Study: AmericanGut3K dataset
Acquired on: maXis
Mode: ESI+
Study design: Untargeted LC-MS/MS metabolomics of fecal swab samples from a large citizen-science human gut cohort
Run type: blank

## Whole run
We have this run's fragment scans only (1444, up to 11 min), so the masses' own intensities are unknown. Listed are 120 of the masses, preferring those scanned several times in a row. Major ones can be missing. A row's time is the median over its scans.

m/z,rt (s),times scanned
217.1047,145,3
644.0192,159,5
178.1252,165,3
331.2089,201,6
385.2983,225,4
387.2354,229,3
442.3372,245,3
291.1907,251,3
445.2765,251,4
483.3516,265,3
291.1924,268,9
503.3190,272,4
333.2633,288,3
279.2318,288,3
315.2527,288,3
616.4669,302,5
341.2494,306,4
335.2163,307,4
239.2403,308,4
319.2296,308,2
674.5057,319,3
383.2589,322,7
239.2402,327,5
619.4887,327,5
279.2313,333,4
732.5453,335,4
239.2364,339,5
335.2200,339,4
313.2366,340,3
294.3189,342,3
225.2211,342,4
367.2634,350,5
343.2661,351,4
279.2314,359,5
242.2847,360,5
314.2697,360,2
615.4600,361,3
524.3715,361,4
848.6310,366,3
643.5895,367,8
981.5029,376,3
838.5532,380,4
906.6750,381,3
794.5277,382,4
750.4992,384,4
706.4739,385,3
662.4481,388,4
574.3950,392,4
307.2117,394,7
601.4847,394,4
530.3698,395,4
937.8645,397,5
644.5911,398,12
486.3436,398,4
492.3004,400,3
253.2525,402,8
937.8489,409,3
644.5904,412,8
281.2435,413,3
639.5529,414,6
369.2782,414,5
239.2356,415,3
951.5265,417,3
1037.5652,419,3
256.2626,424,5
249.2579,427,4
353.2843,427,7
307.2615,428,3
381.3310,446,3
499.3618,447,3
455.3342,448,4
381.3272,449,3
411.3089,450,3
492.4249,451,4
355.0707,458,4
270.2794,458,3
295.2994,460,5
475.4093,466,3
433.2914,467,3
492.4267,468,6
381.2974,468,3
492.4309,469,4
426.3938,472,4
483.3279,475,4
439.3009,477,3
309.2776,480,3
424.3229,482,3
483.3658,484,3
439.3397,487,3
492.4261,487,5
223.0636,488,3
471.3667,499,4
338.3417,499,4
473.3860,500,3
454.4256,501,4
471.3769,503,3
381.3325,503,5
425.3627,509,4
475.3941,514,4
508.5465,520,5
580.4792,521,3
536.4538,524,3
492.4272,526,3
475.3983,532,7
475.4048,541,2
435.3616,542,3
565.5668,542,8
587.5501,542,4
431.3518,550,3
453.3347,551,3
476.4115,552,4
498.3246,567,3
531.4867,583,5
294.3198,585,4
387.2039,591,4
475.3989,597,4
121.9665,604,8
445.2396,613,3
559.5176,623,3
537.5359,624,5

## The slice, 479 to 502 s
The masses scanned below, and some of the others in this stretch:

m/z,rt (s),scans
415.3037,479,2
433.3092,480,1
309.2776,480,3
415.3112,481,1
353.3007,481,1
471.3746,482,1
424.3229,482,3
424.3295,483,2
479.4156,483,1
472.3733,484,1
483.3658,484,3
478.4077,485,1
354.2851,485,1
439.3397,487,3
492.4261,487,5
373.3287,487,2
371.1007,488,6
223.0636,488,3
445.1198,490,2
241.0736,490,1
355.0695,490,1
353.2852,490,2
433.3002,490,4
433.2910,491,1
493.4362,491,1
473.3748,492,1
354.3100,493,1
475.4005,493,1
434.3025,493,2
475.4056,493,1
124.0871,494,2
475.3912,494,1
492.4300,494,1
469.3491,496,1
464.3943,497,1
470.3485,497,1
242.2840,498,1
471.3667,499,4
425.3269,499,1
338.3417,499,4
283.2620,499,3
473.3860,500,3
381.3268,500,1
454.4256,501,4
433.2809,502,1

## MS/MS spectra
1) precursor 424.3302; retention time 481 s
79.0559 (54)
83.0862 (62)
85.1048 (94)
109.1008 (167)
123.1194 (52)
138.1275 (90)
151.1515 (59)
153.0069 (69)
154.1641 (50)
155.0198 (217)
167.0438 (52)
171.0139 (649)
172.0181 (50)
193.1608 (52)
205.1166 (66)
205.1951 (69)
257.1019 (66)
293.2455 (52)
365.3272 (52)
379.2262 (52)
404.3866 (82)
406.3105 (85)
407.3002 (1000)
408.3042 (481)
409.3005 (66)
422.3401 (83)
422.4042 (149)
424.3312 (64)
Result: Low-mass fragments fit 138.1275 C9H16N+, 109.1008 C8H13+, 83.0862 C6H11+.

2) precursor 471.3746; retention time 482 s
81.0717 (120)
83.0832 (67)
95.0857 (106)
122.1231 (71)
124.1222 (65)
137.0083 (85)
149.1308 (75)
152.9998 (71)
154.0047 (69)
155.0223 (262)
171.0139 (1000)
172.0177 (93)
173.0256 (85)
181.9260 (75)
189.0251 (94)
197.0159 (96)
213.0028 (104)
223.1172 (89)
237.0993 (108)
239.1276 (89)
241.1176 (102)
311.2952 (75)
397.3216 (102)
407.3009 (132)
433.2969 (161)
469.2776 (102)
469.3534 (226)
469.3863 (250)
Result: Low-mass fragments fit 95.0857 C7H11+.

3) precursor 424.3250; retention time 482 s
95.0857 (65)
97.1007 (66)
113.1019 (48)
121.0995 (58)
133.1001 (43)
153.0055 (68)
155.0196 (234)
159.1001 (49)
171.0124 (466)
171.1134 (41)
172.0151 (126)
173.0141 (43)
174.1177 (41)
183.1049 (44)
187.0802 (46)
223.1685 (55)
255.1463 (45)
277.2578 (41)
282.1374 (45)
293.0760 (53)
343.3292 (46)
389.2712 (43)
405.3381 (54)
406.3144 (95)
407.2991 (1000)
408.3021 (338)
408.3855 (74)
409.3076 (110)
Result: Ion formula probably C25H46NO2S+.
Annotated peaks: 95.0857: C7H11+; 97.1007: C7H13+; 133.1001: C10H13+; 223.1685: C14H23O2+; 406.3144: C25H44NOS+ (H2O lost); 407.2991: C25H43O2S+ (NH3 lost)

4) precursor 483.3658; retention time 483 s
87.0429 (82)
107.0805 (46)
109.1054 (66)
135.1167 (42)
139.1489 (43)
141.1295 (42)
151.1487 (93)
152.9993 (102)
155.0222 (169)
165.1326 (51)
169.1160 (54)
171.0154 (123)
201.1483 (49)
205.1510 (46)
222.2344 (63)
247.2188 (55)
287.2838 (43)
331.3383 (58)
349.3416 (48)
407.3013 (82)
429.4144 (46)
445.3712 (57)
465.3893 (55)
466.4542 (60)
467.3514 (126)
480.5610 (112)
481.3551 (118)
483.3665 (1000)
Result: Ion formula probably C26H52NaO6+. A better scan would help confirm this.

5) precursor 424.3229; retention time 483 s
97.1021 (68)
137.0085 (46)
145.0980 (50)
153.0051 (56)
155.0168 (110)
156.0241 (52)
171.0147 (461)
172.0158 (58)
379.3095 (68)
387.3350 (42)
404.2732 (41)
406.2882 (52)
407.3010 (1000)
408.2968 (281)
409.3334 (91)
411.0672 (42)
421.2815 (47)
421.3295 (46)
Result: Ion formula probably C25H46NO2S+. A better scan would help confirm this.

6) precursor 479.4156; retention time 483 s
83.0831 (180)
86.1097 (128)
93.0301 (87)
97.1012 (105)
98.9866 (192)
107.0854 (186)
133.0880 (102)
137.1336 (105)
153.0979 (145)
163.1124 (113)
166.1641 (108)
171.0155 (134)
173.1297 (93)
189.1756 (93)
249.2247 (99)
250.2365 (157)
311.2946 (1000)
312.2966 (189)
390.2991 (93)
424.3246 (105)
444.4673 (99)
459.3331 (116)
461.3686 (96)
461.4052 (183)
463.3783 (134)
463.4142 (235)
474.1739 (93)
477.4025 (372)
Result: Mass differences fit H2O to 461.4052. Low-mass fragments fit 163.1124 C11H15O+, 107.0854 C8H11+, 97.1012 C7H13+.

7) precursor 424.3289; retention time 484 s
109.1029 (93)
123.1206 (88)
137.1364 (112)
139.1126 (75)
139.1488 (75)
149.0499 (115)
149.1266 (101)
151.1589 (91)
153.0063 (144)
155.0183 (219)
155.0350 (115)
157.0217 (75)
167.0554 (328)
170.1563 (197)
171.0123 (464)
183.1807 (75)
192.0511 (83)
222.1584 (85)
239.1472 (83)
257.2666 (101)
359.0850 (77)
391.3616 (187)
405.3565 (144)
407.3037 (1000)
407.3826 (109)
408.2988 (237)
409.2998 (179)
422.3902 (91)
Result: Low-mass fragments fit 139.1488 C10H19+.

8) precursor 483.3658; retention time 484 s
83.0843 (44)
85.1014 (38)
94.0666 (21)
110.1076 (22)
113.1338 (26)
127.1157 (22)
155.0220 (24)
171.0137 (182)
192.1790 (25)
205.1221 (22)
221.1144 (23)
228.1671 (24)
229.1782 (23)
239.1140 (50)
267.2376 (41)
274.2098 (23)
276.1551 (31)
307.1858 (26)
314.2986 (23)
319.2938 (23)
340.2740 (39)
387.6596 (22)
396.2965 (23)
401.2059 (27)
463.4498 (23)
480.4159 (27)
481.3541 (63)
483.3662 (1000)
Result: Ion formula probably C26H52NaO6+. A better scan would help confirm this.

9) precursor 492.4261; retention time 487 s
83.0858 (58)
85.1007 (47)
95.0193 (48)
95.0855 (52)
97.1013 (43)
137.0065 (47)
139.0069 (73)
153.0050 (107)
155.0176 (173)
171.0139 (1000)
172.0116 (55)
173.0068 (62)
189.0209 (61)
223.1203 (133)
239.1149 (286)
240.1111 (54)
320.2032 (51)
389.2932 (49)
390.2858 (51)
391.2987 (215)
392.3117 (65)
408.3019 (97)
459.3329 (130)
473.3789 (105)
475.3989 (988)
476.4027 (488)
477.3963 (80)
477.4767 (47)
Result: Mass differences fit NH3 to 475.3989. Low-mass fragments fit 95.0855 C7H11+, 83.0858 C6H11+.

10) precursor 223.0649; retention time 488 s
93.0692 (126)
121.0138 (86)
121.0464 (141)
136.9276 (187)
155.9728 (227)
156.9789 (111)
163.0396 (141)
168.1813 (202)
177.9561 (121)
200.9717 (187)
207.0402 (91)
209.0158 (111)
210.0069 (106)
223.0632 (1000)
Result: Ion formula probably C9H19S3+. A better scan would help confirm this. Some main peaks are unassigned, so the spectrum may be mixed.

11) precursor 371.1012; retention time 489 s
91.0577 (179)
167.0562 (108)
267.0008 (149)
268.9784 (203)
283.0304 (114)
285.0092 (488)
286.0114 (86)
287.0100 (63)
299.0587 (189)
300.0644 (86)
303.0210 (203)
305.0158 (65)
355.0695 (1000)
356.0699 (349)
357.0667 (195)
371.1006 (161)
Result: Likely siloxane background ion.

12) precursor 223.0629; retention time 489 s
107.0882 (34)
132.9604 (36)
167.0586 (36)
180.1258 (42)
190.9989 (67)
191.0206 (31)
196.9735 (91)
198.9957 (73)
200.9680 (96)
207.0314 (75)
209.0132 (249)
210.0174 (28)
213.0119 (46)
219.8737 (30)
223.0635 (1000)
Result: Ion formula probably C9H19S3+. A better scan would help confirm this.

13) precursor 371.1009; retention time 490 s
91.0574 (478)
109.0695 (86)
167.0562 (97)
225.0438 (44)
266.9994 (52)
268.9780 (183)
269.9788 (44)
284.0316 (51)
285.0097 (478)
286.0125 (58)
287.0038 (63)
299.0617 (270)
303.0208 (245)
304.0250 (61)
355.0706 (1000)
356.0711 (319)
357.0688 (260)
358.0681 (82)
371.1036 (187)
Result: Likely siloxane background ion.

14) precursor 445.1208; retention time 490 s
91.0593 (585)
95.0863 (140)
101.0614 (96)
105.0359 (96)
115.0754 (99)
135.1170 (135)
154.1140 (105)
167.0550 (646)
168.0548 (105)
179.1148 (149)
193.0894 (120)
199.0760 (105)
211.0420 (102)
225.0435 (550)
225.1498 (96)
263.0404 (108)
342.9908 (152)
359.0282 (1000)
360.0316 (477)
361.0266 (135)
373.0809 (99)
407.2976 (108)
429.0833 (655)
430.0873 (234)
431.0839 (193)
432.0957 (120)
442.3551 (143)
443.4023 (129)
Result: Ion formula probably C20H26KN2O5S+.

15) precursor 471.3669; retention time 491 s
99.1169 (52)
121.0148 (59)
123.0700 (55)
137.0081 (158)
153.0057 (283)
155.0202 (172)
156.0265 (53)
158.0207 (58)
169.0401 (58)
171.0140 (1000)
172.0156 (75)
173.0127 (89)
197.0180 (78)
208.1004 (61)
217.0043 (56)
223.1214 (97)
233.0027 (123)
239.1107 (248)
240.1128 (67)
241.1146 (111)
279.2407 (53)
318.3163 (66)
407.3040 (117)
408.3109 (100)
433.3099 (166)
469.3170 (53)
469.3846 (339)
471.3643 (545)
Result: Ion formula probably C27H51O6+. A better scan would help confirm this. Some main peaks are unassigned, so the spectrum may be mixed.

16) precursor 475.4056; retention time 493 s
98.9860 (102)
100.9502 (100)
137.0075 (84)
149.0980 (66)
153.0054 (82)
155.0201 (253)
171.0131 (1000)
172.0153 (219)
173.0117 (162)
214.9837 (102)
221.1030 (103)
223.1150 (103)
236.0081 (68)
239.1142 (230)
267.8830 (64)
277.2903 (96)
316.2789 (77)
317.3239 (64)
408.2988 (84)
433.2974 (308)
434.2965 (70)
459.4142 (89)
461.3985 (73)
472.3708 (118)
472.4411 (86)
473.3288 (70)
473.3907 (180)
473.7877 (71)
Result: No annotation.

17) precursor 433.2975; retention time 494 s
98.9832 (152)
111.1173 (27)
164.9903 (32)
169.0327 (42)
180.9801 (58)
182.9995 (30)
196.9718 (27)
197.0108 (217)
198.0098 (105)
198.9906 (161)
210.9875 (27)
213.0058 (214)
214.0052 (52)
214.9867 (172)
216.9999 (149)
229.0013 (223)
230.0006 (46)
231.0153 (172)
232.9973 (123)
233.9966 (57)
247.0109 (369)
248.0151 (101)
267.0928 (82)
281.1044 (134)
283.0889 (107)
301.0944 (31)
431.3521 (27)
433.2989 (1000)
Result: Low-mass fragments fit 111.1173 C8H15+.

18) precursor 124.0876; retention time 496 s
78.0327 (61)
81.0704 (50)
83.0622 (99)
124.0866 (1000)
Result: Ion formula probably C6H10N3+. A better scan would help confirm this.

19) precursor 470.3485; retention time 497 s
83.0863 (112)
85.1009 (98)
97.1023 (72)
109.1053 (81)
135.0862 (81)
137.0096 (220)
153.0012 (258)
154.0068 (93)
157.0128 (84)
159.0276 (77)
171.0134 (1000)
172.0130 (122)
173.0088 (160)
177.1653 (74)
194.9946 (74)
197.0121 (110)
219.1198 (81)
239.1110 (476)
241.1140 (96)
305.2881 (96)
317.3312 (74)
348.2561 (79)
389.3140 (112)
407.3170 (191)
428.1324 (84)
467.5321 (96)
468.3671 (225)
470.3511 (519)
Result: Low-mass fragments fit 173.0088 C6H5O6+, 85.1009 C6H13+, 83.0863 C6H11+.

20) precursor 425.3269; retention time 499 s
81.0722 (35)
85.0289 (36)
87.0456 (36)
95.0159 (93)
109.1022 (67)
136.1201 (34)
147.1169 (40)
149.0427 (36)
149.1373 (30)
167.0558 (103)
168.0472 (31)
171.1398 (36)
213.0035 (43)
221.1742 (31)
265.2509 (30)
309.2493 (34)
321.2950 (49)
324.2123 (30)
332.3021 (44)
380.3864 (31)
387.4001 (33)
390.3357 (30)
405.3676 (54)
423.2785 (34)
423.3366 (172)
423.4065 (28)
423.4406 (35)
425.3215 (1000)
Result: Low-mass fragments fit 147.1169 C11H15+, 85.0289 C4H5O2+.

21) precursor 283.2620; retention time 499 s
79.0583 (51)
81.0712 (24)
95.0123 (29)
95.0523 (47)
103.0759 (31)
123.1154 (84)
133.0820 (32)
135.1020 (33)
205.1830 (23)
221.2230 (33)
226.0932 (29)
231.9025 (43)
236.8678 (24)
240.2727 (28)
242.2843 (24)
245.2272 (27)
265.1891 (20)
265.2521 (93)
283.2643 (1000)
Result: Ion formula probably C18H35O2+.

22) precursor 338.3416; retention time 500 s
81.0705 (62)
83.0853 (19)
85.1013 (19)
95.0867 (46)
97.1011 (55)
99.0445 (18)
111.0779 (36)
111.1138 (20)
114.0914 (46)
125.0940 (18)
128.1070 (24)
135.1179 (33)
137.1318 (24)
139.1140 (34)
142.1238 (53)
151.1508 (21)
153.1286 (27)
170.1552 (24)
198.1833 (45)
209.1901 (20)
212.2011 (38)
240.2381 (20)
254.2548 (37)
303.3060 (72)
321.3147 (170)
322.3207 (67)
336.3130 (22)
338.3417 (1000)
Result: A weak lead: FA 22:1 amide, C22H43NO, [M+H]+.
Annotated peaks: 81.0705: C6H9+; 83.0853: C6H11+; 85.1013: C6H13+; 97.1011: C7H13+; 114.0914: C6H12NO+; 128.1070: C7H14NO+; 137.1318: C10H17+; 209.1901: C14H25O+ (C8H19N lost); 212.2011: C13H26NO+ (C9H18 lost); 303.3060: C22H39+ (H2O + NH3 lost); 321.3147: C22H41O+ (NH3 lost); 338.3417: precursor

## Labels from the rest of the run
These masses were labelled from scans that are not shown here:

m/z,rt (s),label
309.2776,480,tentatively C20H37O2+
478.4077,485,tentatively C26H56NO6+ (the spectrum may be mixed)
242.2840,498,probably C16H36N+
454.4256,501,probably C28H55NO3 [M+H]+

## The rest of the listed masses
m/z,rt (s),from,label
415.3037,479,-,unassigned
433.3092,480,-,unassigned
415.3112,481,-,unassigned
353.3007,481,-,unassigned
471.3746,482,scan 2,unassigned
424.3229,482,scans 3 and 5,tentatively C25H46NO2S+
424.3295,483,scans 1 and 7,unassigned
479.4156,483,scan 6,unassigned
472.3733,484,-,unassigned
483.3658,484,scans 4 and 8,tentatively C26H52NaO6+
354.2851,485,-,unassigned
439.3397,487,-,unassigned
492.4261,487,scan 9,unassigned
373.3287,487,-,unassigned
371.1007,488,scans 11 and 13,probably a siloxane background ion
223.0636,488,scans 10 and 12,tentatively C9H19S3+ (the spectrum may be mixed)
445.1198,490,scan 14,tentatively C20H26KN2O5S+
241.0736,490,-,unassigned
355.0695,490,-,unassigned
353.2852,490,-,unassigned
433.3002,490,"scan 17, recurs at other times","unassigned (perhaps background, or a peak's tail)"
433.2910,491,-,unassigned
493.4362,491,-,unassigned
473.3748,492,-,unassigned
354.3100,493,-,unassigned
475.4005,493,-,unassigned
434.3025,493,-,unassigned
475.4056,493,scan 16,unassigned
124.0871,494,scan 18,tentatively C6H10N3+
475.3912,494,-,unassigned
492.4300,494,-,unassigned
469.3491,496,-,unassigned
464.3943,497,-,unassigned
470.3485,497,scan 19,unassigned
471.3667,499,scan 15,tentatively C27H51O6+ (the spectrum may be mixed)
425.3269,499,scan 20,unassigned
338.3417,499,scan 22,"tentatively FA 22:1 amide, C22H43NO [M+H]+, usually a lab contaminant"
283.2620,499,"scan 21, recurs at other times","tentatively C18H35O2+ (perhaps background, or a peak's tail)"
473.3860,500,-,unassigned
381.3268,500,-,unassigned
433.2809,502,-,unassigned